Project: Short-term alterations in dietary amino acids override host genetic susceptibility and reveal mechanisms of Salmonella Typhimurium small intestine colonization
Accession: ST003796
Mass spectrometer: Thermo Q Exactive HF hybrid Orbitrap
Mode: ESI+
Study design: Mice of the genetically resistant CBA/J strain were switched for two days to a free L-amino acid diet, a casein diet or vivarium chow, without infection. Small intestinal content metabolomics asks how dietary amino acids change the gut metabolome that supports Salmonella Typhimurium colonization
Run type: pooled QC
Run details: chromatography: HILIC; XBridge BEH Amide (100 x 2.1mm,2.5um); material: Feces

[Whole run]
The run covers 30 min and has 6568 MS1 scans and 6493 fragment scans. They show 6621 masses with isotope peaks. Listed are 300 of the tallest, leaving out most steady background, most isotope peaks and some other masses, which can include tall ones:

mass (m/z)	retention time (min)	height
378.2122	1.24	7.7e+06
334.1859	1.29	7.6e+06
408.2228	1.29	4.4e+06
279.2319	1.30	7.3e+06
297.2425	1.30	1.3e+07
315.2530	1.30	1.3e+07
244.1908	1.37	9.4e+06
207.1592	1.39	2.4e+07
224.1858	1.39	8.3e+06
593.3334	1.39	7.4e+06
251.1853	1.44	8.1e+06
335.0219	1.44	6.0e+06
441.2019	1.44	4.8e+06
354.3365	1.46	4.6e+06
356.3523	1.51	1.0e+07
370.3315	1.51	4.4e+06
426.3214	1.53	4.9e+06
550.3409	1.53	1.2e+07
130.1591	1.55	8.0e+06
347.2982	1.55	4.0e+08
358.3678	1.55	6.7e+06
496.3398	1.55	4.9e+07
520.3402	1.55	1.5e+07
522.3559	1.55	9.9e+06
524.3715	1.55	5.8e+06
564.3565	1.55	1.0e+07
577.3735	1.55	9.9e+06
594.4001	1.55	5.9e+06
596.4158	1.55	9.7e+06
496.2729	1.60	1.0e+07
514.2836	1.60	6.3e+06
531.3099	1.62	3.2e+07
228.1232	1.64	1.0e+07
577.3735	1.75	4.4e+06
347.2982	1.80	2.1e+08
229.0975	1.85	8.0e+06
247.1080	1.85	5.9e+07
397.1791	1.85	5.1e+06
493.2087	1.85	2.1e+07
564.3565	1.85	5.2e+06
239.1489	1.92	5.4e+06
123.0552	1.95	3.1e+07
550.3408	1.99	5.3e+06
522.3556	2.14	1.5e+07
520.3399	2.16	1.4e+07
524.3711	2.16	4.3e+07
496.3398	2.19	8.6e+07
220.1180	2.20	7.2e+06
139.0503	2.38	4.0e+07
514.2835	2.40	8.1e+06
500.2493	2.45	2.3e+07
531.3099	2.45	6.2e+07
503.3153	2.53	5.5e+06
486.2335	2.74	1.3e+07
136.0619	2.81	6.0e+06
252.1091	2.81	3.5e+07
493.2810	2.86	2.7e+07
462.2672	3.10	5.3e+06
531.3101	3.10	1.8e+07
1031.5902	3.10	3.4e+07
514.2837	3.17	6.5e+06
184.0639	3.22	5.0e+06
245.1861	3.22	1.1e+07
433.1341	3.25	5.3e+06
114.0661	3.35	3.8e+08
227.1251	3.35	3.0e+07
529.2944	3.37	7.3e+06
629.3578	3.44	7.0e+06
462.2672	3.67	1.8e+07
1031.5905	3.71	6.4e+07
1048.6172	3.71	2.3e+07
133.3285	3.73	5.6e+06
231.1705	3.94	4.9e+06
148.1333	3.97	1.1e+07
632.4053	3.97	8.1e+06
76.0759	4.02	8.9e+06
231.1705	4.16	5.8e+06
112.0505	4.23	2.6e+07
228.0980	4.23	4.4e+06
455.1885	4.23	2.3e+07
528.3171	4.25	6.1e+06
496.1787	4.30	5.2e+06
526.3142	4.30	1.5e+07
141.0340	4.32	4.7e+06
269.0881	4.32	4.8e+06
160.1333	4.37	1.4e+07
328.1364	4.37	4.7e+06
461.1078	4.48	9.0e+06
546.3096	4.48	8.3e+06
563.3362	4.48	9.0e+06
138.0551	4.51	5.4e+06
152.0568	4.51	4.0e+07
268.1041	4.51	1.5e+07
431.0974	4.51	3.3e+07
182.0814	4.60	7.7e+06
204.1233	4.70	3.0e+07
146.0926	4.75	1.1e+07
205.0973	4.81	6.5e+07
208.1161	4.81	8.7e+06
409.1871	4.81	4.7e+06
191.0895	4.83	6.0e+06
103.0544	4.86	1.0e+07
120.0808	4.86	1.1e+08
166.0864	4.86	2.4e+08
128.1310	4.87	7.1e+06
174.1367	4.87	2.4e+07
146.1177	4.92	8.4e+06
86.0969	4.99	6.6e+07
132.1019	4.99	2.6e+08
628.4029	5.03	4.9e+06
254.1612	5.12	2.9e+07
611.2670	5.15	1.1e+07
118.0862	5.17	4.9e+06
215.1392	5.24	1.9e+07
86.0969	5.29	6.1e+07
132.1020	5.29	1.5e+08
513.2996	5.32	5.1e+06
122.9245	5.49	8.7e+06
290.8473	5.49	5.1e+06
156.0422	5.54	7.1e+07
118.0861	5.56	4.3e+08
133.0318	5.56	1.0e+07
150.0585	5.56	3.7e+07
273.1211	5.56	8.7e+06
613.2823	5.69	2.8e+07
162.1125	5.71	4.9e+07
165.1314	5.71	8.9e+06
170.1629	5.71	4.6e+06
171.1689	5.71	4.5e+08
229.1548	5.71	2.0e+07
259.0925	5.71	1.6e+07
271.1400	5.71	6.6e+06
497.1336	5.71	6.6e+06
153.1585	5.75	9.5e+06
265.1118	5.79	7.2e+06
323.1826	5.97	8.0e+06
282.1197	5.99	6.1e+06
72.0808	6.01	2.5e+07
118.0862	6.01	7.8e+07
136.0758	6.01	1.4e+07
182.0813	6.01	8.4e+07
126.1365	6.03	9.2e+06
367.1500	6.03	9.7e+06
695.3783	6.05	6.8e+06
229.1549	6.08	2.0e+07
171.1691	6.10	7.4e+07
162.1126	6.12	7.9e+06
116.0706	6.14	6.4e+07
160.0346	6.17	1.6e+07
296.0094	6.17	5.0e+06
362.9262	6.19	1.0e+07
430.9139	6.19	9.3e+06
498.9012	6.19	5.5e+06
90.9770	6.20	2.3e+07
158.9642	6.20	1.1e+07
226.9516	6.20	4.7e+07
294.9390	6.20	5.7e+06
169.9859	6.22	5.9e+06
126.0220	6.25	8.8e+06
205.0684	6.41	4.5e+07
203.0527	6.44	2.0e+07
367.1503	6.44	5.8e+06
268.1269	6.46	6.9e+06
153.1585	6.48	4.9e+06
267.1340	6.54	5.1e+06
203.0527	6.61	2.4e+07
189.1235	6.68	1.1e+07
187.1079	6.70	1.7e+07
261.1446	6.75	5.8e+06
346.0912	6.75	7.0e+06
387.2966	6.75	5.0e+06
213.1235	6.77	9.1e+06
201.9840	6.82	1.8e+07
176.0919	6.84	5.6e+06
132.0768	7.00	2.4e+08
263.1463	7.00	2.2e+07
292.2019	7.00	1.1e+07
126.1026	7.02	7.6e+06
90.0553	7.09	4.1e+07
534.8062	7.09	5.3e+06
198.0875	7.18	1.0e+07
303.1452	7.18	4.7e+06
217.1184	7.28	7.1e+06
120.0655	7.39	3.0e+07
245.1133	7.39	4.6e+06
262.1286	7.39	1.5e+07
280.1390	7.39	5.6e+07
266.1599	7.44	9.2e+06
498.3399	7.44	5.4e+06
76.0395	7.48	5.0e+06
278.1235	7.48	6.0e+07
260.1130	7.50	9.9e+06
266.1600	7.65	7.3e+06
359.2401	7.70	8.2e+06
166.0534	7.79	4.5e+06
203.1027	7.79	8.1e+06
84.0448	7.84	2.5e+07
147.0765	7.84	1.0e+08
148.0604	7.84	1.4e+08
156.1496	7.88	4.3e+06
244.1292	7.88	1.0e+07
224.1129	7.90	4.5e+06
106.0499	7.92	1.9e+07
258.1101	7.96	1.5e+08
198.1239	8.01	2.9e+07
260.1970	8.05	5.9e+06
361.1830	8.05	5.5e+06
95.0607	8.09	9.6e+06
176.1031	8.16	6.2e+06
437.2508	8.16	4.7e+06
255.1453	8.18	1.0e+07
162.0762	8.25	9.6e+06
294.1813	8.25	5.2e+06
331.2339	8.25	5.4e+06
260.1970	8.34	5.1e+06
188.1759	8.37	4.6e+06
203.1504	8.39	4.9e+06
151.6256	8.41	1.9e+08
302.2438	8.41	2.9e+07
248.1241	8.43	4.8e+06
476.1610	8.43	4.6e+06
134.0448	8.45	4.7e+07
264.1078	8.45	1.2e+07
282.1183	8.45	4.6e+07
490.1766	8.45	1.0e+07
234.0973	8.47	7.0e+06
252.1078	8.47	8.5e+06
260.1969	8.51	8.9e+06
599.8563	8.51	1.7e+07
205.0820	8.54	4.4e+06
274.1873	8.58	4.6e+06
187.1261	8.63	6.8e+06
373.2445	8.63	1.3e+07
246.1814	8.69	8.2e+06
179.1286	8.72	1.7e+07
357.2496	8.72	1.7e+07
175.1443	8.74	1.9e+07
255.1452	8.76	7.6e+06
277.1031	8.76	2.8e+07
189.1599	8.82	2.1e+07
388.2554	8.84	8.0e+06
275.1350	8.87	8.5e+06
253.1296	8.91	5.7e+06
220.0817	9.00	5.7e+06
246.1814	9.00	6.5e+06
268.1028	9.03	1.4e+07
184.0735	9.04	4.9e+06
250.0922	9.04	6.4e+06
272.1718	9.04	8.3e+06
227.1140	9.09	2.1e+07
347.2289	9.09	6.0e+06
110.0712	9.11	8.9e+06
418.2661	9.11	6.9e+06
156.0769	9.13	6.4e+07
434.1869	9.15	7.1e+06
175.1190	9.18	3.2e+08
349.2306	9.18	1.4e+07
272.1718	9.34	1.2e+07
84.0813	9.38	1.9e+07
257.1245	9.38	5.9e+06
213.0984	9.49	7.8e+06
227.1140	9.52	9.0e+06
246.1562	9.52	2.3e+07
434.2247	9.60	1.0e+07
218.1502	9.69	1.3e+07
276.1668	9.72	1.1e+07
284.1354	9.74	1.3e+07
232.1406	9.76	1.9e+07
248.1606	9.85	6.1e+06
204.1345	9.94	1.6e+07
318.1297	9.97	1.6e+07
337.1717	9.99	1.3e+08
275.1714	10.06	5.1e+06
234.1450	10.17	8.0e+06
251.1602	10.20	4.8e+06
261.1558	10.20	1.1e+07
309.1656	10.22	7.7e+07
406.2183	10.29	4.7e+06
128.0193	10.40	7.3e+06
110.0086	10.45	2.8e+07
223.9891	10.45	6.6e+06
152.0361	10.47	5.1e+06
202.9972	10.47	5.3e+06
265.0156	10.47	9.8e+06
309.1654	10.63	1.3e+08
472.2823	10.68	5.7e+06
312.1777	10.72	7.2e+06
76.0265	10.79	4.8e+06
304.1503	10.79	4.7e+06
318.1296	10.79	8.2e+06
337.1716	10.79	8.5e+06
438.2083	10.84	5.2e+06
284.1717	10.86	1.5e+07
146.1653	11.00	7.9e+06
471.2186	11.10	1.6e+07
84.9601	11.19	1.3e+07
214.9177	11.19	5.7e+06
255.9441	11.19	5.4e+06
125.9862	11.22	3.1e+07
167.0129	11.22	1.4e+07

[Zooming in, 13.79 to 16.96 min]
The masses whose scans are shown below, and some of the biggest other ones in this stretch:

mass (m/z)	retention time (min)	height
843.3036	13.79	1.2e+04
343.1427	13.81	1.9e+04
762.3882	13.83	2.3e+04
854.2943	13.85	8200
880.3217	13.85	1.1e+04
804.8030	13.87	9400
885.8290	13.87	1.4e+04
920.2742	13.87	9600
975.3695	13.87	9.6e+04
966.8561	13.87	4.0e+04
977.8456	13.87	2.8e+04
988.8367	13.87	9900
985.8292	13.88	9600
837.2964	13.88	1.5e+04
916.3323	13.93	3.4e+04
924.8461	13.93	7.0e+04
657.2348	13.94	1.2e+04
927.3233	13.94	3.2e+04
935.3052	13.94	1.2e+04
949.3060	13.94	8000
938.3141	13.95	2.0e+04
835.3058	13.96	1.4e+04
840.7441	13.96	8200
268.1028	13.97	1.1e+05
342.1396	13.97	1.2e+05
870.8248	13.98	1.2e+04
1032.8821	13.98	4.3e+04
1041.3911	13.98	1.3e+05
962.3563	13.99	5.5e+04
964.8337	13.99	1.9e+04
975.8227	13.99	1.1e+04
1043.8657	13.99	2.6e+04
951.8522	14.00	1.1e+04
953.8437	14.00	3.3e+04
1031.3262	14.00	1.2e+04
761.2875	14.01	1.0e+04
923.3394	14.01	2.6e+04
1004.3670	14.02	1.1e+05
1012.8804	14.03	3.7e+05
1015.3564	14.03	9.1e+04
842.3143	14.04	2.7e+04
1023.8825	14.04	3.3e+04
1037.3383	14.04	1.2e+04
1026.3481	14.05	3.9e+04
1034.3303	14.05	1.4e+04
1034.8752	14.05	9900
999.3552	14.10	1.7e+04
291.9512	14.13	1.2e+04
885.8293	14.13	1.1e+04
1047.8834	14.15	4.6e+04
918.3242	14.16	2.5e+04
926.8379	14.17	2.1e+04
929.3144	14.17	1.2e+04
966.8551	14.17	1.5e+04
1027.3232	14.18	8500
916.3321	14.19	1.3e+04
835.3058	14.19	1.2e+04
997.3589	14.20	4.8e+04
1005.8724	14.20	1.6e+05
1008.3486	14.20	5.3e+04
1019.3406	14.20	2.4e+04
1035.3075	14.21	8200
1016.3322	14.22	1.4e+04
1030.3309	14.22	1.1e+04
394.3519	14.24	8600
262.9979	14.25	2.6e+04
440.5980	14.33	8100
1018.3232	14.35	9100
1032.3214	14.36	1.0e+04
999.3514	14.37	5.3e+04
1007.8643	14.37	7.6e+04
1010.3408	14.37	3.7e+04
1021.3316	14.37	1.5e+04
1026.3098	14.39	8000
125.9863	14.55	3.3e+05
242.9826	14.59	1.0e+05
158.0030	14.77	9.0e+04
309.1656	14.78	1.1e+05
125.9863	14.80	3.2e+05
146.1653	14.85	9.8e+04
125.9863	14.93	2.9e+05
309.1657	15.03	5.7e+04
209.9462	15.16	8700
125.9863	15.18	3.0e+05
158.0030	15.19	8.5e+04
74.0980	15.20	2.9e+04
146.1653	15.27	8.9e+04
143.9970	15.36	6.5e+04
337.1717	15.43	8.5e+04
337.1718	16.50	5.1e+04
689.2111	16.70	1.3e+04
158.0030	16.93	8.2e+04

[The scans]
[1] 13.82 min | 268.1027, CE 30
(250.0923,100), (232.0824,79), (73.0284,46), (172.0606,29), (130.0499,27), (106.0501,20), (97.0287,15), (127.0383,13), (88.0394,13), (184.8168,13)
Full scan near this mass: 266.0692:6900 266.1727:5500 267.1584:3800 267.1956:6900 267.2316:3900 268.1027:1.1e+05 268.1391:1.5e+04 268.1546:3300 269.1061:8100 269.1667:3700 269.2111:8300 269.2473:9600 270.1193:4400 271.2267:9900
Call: C9H18NO8+; most likely C9H17NO8 as [M+H]+. No structure assigned. Confidence 0.98.
Peak assignments: 73.0284: C3H5O2+; 88.0394: C3H6NO2+; 97.0287: C5H5O2+; 106.0501: C3H8NO3+; 127.0383: C6H7O3+; 130.0499: C5H8NO3+; 172.0606: C7H10NO4+; 232.0824: C9H14NO6+ loss of 2 H2O; 250.0923: C9H16NO7+ loss of H2O

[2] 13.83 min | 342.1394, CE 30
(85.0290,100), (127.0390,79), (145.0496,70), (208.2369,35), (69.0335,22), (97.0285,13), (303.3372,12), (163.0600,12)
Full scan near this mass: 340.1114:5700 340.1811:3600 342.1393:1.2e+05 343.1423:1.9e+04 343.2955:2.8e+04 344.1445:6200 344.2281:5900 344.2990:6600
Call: C12H24NO10+; most likely C12H20O10 as [M+NH4]+. No structure assigned. Confidence 0.97.
Candidates for C12H20O10 [M+NH4]+, with the chance of each: 0.11 bis-fructose 2',1:2,1'-dianhydride, OCC1OC2(COC3(CO2)OC(CO)C(O)C3O)C(O)C1O; 0.10 OCC1OC(O)C(O)C(O)C1OC1OC2COC(C2O)C1O; 0.10 OCC1OC2OCC3(OCC(O)C(O)C3O)OC2C(O)C1O; 0.10 OCC1OC2OC3C(OC(CO)C(O)C3O)OC2C(O)C1O; 0.09 OCC1OC2OCC3(OC(CO)C(O)C3O)OC2C(O)C1O; 0.50 other
Peak assignments: 69.0335: C4H5O+; 85.0290: C4H5O2+; 97.0285: C5H5O2+; 127.0390: C6H7O3+; 145.0496: C6H9O4+; 163.0600: C6H11O5+

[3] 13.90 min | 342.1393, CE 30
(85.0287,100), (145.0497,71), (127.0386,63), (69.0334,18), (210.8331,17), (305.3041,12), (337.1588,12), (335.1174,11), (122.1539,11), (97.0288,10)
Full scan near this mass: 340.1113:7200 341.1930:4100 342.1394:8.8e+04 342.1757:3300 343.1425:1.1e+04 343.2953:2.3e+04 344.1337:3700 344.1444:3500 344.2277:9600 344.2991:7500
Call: C12H24NO10+; most likely C12H20O10 as [M+NH4]+. No structure assigned. Confidence 0.95.
Candidates for C12H20O10 [M+NH4]+, with the chance of each: 0.11 bis-fructose 2',1:2,1'-dianhydride, OCC1OC2(COC3(CO2)OC(CO)C(O)C3O)C(O)C1O; 0.10 OCC1OC(O)C(O)C(O)C1OC1OC2COC(C2O)C1O; 0.10 OCC1OC2OCC3(OCC(O)C(O)C3O)OC2C(O)C1O; 0.10 OCC1OC2OC3C(OC(CO)C(O)C3O)OC2C(O)C1O; 0.09 OCC1OC2OCC3(OC(CO)C(O)C3O)OC2C(O)C1O; 0.50 other
Peak assignments: 69.0334: C4H5O+; 85.0287: C4H5O2+; 97.0288: C5H5O2+; 127.0386: C6H7O3+; 145.0497: C6H9O4+

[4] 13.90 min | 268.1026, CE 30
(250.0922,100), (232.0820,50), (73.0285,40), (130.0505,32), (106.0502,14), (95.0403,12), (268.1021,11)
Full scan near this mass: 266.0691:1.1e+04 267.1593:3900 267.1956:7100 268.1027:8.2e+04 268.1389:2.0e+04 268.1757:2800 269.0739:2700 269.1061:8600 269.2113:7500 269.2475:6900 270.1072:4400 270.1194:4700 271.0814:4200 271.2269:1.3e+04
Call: C9H18NO8+; most likely C9H17NO8 as [M+H]+. No structure assigned. Confidence 0.97.
Peak assignments: 73.0285: C3H5O2+; 106.0502: C3H8NO3+; 130.0505: C5H8NO3+; 232.0820: C9H14NO6+ loss of 2 H2O; 250.0922: C9H16NO7+ loss of H2O; 268.1021: C9H18NO8+ (precursor)

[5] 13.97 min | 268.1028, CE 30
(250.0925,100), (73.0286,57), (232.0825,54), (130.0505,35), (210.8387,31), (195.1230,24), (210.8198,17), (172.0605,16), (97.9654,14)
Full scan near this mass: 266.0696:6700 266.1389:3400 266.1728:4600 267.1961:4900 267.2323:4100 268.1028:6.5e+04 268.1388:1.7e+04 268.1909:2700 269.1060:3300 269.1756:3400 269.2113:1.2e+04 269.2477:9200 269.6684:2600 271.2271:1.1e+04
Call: C9H18NO8+; most likely C9H17NO8 as [M+H]+. No structure assigned. Confidence 0.95.
Peak assignments: 73.0286: C3H5O2+; 130.0505: C5H8NO3+; 172.0605: C7H10NO4+; 232.0825: C9H14NO6+ loss of 2 H2O; 250.0925: C9H16NO7+ loss of H2O

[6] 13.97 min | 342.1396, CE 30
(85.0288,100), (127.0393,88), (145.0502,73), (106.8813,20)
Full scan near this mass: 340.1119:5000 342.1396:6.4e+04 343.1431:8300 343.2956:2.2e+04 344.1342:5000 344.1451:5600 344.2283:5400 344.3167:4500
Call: The ion is C12H24NO10+. Confidence 0.99.
Peak assignments: 85.0288: C4H5O2+; 127.0393: C6H7O3+; 145.0502: C6H9O4+

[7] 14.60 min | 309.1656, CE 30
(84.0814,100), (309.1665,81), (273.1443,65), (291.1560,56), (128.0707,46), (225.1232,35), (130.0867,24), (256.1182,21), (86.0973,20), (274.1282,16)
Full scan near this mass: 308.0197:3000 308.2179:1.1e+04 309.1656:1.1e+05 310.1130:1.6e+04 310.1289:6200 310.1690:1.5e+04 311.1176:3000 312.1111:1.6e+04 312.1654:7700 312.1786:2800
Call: [M+H]+ of C12H24N2O7, probably fructosyl-lysine, NC(CCCCNCC(=O)C(O)C(O)C(O)CO)C(=O)O. Confidence 0.79. Class: Carboxylic acids and derivatives.
Candidates for C12H24N2O7 [M+H]+, with the chance of each: 0.79 fructosyl-lysine, NC(CCCCNCC(=O)C(O)C(O)C(O)CO)C(=O)O; 0.21 other
Peak assignments: 84.0814: C5H10N+; 86.0973: C5H12N+; 128.0707: C6H10NO2+; 130.0867: C6H12NO2+ (*CCCCC(N)C(=O)O); 225.1232: C11H17N2O3+; 256.1182: C12H18NO5+ loss of 2 H2O + NH3; 273.1443: C12H21N2O5+ loss of 2 H2O; 274.1282: C12H20NO6+ loss of H2O + NH3; 291.1560: C12H23N2O6+ loss of H2O; 309.1665: C12H25N2O7+ (precursor)

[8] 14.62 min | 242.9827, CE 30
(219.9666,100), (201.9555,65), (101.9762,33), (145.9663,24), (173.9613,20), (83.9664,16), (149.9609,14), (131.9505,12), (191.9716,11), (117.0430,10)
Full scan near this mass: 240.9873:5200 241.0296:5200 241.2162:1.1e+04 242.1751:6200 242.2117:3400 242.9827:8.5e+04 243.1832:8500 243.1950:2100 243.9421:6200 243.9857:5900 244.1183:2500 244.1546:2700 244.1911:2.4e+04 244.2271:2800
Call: Reads as inorganic or metal-containing ion. Confidence 0.80.

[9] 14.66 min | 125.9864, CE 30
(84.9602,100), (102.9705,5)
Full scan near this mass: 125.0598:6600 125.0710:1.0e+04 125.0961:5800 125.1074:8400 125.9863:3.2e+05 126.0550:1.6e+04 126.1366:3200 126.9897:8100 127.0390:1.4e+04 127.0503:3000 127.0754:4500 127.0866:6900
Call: Reads as calcium adduct ion (CaC3H4NO2+). Confidence 0.65.

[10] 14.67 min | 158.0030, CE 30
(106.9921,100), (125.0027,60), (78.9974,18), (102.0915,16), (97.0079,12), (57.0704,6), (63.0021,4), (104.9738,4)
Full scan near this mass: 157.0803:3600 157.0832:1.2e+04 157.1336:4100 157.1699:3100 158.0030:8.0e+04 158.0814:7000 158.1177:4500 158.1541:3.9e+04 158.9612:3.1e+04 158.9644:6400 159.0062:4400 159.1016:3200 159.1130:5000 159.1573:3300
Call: Unassigned.

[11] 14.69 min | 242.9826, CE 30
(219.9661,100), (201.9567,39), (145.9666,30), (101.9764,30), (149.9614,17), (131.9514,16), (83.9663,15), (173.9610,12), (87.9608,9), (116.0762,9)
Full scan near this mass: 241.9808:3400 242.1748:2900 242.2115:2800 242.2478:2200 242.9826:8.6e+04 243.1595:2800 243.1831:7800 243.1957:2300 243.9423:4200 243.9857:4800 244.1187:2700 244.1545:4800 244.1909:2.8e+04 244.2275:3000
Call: Reads as inorganic or metal-containing ion. Confidence 0.80.

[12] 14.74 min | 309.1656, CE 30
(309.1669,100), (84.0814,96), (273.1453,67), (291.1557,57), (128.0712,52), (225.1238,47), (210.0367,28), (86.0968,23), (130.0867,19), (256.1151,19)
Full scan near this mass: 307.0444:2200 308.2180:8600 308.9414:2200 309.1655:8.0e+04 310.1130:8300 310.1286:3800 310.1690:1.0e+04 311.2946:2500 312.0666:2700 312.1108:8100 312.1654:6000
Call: Tentatively fructosyl-lysine, NC(CCCCNCC(=O)C(O)C(O)C(O)CO)C(=O)O or a related isomer (C12H24N2O7, [M+H]+). Confidence 0.67. Class: Carboxylic acids and derivatives.
Candidates for C12H24N2O7 [M+H]+, with the chance of each: 0.47 fructosyl-lysine, NC(CCCCNCC(=O)C(O)C(O)C(O)CO)C(=O)O; 0.04 NC(CCCCNC(C=O)C(O)C(O)C(O)CO)C(=O)O; 0.03 NC(CCCCNCC1(O)OCC(O)C(O)C1O)C(=O)O; 0.03 NCCCCC(NCC(=O)C(O)C(O)C(O)CO)C(=O)O; 0.43 other
Peak assignments: 84.0814: C5H10N+; 86.0968: C5H12N+; 128.0712: C6H10NO2+; 130.0867: C6H12NO2+; 225.1238: C11H17N2O3+; 273.1453: C12H21N2O5+ loss of 2 H2O; 291.1557: C12H23N2O6+ loss of H2O; 309.1669: C12H25N2O7+ (precursor)

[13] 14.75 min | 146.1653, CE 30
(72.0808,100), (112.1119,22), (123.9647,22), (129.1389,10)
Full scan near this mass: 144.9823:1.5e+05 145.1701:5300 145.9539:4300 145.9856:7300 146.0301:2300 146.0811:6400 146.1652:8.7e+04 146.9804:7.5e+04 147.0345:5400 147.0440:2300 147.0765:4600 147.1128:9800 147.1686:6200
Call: [M+H]+ of C7H19N3, probably spermidine, NCCCCNCCCN. Confidence 0.82. Class: Organonitrogen compounds.
Candidates for C7H19N3 [M+H]+, with the chance of each: 0.82 spermidine, NCCCCNCCCN; 0.18 other
Peak assignments: 72.0808: C4H10N+ (*CCCCN); 129.1389: C7H17N2+ loss of NH3

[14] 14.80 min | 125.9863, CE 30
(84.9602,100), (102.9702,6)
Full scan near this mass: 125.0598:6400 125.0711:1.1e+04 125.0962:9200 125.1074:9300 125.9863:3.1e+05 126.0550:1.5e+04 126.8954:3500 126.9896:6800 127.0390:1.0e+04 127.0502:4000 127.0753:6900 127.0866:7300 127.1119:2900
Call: Reads as calcium adduct ion (CaC3H4NO2+). Confidence 0.65.

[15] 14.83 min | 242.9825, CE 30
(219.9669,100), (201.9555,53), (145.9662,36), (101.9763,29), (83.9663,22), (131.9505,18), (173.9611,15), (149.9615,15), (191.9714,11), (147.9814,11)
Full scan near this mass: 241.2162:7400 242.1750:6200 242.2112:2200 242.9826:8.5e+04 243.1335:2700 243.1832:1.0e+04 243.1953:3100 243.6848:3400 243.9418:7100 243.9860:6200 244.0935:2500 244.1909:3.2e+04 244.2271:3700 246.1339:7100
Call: Reads as inorganic or metal-containing ion. Confidence 0.80.

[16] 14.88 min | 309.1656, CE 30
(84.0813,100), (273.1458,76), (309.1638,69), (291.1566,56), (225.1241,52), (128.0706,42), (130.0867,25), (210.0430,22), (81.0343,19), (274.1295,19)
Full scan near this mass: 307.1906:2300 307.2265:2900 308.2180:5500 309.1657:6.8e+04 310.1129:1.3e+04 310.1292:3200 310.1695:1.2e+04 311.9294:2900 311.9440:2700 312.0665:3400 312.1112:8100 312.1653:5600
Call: Mass differences fit H2O + NH3 to 274.1295. Fragments with one fitting formula: 130.0867 C6H12NO2+, 128.0706 C6H10NO2+, 84.0813 C5H10N+. Commonly read as 84.0813 (lysine or pipecolate immonium), though other structures fit.

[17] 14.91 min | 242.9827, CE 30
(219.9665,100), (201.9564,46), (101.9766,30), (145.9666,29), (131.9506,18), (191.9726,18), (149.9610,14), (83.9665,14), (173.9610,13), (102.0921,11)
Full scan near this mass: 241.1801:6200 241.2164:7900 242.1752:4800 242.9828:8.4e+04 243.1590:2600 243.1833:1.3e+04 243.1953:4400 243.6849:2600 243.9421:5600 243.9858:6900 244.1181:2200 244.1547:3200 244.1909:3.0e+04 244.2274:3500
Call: Reads as inorganic or metal-containing ion. Confidence 0.80.

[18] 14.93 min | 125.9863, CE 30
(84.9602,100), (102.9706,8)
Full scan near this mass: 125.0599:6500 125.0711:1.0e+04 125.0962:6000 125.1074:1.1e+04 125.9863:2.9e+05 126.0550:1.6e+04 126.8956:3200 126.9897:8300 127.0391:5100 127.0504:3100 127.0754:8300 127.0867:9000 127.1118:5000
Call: Reads as calcium adduct ion (CaC3H4NO2+). Confidence 0.65.

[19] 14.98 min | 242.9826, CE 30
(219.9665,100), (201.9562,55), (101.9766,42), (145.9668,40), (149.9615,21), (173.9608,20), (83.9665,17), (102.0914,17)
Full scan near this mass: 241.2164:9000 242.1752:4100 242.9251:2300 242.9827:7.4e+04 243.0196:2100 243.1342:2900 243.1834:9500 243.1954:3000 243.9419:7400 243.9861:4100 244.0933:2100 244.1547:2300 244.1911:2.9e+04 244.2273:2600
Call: Reads as inorganic or metal-containing ion. Confidence 0.80.

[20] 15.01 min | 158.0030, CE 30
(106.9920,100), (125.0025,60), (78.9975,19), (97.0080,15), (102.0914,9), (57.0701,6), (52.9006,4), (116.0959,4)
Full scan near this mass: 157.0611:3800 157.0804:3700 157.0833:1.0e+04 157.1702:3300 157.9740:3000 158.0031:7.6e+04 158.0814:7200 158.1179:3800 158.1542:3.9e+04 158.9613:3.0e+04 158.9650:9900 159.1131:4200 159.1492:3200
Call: No confident match or formula.

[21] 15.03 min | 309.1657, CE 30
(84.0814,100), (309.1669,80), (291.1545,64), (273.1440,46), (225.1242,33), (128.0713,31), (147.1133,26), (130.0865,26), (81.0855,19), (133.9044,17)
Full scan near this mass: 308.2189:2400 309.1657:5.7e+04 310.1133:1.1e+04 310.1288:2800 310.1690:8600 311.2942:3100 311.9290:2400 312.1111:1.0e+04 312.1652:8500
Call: Tentatively fructosyl-lysine, NC(CCCCNCC(=O)C(O)C(O)C(O)CO)C(=O)O or a related isomer (C12H24N2O7, [M+H]+). Confidence 0.67. Class: Carboxylic acids and derivatives.
Candidates for C12H24N2O7 [M+H]+, with the chance of each: 0.47 fructosyl-lysine, NC(CCCCNCC(=O)C(O)C(O)C(O)CO)C(=O)O; 0.04 NC(CCCCNC(C=O)C(O)C(O)C(O)CO)C(=O)O; 0.03 NC(CCCCNCC1(O)OCC(O)C(O)C1O)C(=O)O; 0.03 NCCCCC(NCC(=O)C(O)C(O)C(O)CO)C(=O)O; 0.43 other
Peak assignments: 84.0814: C5H10N+; 128.0713: C6H10NO2+; 130.0865: C6H12NO2+; 147.1133: C6H15N2O2+; 225.1242: C11H17N2O3+; 273.1440: C12H21N2O5+ loss of 2 H2O; 291.1545: C12H23N2O6+ loss of H2O; 309.1669: C12H25N2O7+ (precursor)

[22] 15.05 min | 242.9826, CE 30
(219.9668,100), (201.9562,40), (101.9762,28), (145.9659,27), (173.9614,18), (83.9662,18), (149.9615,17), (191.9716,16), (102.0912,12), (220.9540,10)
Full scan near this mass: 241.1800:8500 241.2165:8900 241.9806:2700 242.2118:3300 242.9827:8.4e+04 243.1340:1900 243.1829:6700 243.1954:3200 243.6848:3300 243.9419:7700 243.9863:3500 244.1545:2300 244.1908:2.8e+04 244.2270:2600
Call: Reads as inorganic or metal-containing ion. Confidence 0.80.

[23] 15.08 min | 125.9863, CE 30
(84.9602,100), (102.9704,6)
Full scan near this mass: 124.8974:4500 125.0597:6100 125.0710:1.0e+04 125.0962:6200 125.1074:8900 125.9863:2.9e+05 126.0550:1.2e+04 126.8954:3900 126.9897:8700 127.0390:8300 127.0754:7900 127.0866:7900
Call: Reads as calcium adduct ion (CaC3H4NO2+). Confidence 0.65.

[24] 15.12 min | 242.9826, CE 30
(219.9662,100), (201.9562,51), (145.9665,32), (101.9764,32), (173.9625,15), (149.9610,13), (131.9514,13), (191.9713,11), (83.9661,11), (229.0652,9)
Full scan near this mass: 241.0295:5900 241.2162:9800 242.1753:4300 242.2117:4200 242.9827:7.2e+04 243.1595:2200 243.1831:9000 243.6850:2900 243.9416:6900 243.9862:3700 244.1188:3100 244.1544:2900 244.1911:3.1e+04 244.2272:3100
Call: Reads as inorganic or metal-containing ion. Confidence 0.80.

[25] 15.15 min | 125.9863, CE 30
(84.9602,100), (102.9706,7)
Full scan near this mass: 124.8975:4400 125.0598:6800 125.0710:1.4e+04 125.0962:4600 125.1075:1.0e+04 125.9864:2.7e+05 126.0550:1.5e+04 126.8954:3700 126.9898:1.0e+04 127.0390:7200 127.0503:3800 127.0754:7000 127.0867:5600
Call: Reads as calcium adduct ion (CaC3H4NO2+). Confidence 0.65.

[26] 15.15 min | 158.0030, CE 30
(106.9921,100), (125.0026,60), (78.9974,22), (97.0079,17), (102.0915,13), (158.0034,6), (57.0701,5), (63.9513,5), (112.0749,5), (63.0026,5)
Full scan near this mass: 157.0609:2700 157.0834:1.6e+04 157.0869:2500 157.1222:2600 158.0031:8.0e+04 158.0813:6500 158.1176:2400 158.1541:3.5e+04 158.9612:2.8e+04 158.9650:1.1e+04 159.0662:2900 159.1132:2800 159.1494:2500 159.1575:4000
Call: No annotation.

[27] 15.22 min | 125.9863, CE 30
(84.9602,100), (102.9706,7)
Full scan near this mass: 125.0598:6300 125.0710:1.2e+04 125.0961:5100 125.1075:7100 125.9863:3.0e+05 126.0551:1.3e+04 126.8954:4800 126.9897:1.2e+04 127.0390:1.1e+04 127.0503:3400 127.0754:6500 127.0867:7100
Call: Reads as calcium adduct ion (CaC3H4NO2+). Confidence 0.65.

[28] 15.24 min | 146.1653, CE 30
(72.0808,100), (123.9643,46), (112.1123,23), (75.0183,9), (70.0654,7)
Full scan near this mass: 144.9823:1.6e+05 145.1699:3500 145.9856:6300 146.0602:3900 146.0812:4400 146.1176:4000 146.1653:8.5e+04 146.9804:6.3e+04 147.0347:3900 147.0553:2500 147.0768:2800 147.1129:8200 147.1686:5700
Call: C7H20N3+; most likely C7H19N3 as [M+H]+. No structure assigned. Confidence 0.88. Class: Organonitrogen compounds.
Peak assignments: 70.0654: C4H8N+; 72.0808: C4H10N+ loss of C3H10N2

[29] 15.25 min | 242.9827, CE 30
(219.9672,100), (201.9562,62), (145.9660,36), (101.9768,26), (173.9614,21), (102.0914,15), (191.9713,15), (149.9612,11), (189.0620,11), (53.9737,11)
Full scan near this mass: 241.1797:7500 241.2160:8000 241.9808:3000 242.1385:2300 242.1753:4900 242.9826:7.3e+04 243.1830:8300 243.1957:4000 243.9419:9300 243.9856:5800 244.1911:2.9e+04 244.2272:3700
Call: Reads as inorganic or metal-containing ion. Confidence 0.80.

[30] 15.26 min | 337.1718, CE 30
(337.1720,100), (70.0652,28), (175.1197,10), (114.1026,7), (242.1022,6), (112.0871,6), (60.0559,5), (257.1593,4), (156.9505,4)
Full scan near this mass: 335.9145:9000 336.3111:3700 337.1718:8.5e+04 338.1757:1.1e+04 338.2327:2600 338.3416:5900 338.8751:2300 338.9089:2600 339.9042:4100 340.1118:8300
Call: C12H25N4O7+; most likely C12H24N4O7 as [M+H]+. No structure assigned. Confidence 0.80.
Candidates for C12H24N4O7 [M+H]+, with the chance of each: 0.09 N2-Fructopyranosylarginine, N=C(N)NCCCC(NCC1(O)OCC(O)C(O)C1O)C(=O)O; 0.04 NC(N)=NCCCC(NCC(=O)C(O)C(O)C(O)CO)C(=O)O; 0.87 other
Peak assignments: 70.0652: C4H8N+; 112.0871: C5H10N3+; 114.1026: C5H12N3+; 175.1197: C6H15N4O2+; 242.1022: C11H16NO5+; 337.1720: C12H25N4O7+ (precursor)

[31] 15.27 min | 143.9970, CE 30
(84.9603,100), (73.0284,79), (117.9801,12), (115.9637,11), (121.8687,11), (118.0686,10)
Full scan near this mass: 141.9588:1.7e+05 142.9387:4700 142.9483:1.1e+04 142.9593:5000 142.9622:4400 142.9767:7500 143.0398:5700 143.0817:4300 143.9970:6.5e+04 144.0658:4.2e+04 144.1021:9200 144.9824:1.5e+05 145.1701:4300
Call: Reads as inorganic or metal-containing ion. Confidence 0.65.

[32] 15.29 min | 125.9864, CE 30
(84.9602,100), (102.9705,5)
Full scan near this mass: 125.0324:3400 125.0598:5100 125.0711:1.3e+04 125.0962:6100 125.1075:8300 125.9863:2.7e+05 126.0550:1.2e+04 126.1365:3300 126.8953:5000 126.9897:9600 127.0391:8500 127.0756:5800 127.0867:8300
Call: Reads as calcium adduct ion (CaC3H4NO2+). Confidence 0.65.

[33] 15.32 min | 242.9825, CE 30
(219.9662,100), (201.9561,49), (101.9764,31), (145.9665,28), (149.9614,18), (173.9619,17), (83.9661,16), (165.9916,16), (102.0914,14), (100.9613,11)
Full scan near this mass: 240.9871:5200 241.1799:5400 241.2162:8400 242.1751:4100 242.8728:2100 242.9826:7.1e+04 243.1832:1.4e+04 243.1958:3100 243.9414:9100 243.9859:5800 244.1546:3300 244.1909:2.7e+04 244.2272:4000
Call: Reads as inorganic or metal-containing ion. Confidence 0.80.

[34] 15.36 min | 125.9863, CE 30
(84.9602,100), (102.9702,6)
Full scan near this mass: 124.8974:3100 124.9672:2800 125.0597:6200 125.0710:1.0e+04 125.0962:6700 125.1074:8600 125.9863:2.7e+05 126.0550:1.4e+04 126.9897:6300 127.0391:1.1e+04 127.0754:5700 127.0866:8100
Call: Reads as inorganic or metal-containing ion. Confidence 0.65.

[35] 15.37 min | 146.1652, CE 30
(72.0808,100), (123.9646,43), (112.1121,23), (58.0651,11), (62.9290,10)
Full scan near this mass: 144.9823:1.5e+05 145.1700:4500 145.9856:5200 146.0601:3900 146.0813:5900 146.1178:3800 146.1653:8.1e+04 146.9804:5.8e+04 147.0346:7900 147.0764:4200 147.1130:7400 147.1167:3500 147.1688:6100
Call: C7H20N3+; most likely C7H19N3 as [M+H]+. No structure assigned. Confidence 0.88. Class: Organonitrogen compounds.
Peak assignments: 58.0651: C3H8N+ loss of C4H12N2; 72.0808: C4H10N+ loss of C3H10N2

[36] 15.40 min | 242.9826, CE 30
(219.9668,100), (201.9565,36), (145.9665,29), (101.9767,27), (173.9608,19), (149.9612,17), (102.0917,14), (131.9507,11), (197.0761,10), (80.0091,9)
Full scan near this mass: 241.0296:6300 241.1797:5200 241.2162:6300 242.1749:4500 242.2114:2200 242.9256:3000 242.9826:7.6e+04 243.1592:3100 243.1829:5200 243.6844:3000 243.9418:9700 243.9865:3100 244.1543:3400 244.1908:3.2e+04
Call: Reads as inorganic or metal-containing ion. Confidence 0.80.

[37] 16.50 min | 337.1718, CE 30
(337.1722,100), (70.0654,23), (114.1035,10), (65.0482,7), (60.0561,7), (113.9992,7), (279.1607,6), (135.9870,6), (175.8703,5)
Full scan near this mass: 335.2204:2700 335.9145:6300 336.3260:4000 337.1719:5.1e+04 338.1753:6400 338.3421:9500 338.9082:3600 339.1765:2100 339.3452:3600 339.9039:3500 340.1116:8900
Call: C12H25N4O7+; most likely C12H24N4O7 as [M+H]+. No structure assigned. A better scan would help confirm this. Confidence 0.75.
Candidates for C12H24N4O7 [M+H]+, with the chance of each: 0.07 N2-Fructopyranosylarginine, N=C(N)NCCCC(NCC1(O)OCC(O)C(O)C1O)C(=O)O; 0.03 NC(N)=NCCCC(NCC(=O)C(O)C(O)C(O)CO)C(=O)O; 0.90 other
Peak assignments: 70.0654: C4H8N+; 114.1035: C5H12N3+; 135.9870: C2H2NO6+; 337.1722: C12H25N4O7+ (precursor)

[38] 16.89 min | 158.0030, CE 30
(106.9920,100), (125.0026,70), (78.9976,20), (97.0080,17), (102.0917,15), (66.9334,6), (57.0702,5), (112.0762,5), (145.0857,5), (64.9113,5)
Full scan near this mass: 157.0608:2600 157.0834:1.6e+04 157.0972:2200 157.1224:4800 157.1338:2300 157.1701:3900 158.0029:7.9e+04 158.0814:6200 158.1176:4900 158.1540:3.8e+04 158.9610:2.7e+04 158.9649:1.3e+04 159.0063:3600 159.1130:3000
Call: Not annotated.

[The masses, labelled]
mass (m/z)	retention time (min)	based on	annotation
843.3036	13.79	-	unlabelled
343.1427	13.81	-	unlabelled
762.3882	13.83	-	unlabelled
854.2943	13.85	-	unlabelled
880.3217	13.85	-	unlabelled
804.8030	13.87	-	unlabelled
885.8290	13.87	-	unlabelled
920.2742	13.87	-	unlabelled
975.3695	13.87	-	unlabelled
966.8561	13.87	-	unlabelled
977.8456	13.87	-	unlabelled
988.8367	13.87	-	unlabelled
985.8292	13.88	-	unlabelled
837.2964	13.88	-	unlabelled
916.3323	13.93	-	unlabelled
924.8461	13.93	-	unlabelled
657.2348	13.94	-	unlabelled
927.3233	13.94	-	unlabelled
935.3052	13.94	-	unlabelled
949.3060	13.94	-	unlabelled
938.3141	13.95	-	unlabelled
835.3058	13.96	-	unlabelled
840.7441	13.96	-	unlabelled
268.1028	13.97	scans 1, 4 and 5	probably C9H17NO8 [M+H]+
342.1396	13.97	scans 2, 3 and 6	probably C12H20O10 [M+NH4]+
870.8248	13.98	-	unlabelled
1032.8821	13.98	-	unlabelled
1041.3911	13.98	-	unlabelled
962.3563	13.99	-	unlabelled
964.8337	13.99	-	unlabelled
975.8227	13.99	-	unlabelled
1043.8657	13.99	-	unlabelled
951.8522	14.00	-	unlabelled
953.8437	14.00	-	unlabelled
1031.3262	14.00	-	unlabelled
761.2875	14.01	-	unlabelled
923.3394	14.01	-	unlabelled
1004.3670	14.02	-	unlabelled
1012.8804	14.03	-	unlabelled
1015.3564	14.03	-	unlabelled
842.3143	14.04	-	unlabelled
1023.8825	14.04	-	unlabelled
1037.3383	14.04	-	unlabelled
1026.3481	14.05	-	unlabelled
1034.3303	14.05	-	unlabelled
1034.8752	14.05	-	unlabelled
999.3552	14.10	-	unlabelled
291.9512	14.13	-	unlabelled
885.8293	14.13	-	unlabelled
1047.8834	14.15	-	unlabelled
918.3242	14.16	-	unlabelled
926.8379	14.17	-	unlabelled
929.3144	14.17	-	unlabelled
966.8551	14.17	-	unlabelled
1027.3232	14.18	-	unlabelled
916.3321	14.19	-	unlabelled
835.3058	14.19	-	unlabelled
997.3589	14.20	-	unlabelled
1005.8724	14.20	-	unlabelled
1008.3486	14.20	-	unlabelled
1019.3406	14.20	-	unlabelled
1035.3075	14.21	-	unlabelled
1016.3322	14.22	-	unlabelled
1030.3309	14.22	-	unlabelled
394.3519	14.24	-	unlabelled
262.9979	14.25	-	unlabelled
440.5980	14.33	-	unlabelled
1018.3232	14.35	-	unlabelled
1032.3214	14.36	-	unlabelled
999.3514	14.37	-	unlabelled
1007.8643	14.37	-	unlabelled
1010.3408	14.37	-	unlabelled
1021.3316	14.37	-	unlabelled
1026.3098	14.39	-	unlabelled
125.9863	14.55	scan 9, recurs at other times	probably a calcium adduct ion (perhaps background, or a peak's tail)
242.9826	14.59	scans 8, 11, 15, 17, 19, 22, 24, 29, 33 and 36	probably an inorganic or metal-containing ion
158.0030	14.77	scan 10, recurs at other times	unlabelled (perhaps background, or a peak's tail)
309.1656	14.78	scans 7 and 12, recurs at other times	likely fructosyl-lysine, C12H24N2O7 [M+H]+ (perhaps background, or a peak's tail)
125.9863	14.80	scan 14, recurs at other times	probably a calcium adduct ion (perhaps background, or a peak's tail)
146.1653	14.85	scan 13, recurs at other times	likely spermidine, C7H19N3 [M+H]+ (perhaps background, or a peak's tail)
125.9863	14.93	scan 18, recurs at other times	probably a calcium adduct ion (perhaps background, or a peak's tail)
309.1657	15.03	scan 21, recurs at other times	tentatively fructosyl-lysine or an isomer, C12H24N2O7 [M+H]+ (perhaps background, or a peak's tail)
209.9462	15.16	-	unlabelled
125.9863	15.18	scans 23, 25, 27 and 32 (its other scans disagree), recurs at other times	probably a calcium adduct ion (perhaps background, or a peak's tail)
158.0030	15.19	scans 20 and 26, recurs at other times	unlabelled (perhaps background, or a peak's tail)
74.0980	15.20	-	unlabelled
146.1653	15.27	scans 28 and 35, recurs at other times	probably C7H19N3 [M+H]+ (perhaps background, or a peak's tail)
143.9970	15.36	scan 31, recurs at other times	probably an inorganic or metal-containing ion (perhaps background, or a peak's tail)
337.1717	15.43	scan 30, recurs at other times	probably C12H24N4O7 [M+H]+ (perhaps background, or a peak's tail)
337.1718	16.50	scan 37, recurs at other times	probably C12H24N4O7 [M+H]+ (perhaps background, or a peak's tail)
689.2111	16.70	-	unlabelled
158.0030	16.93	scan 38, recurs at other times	unlabelled (perhaps background, or a peak's tail)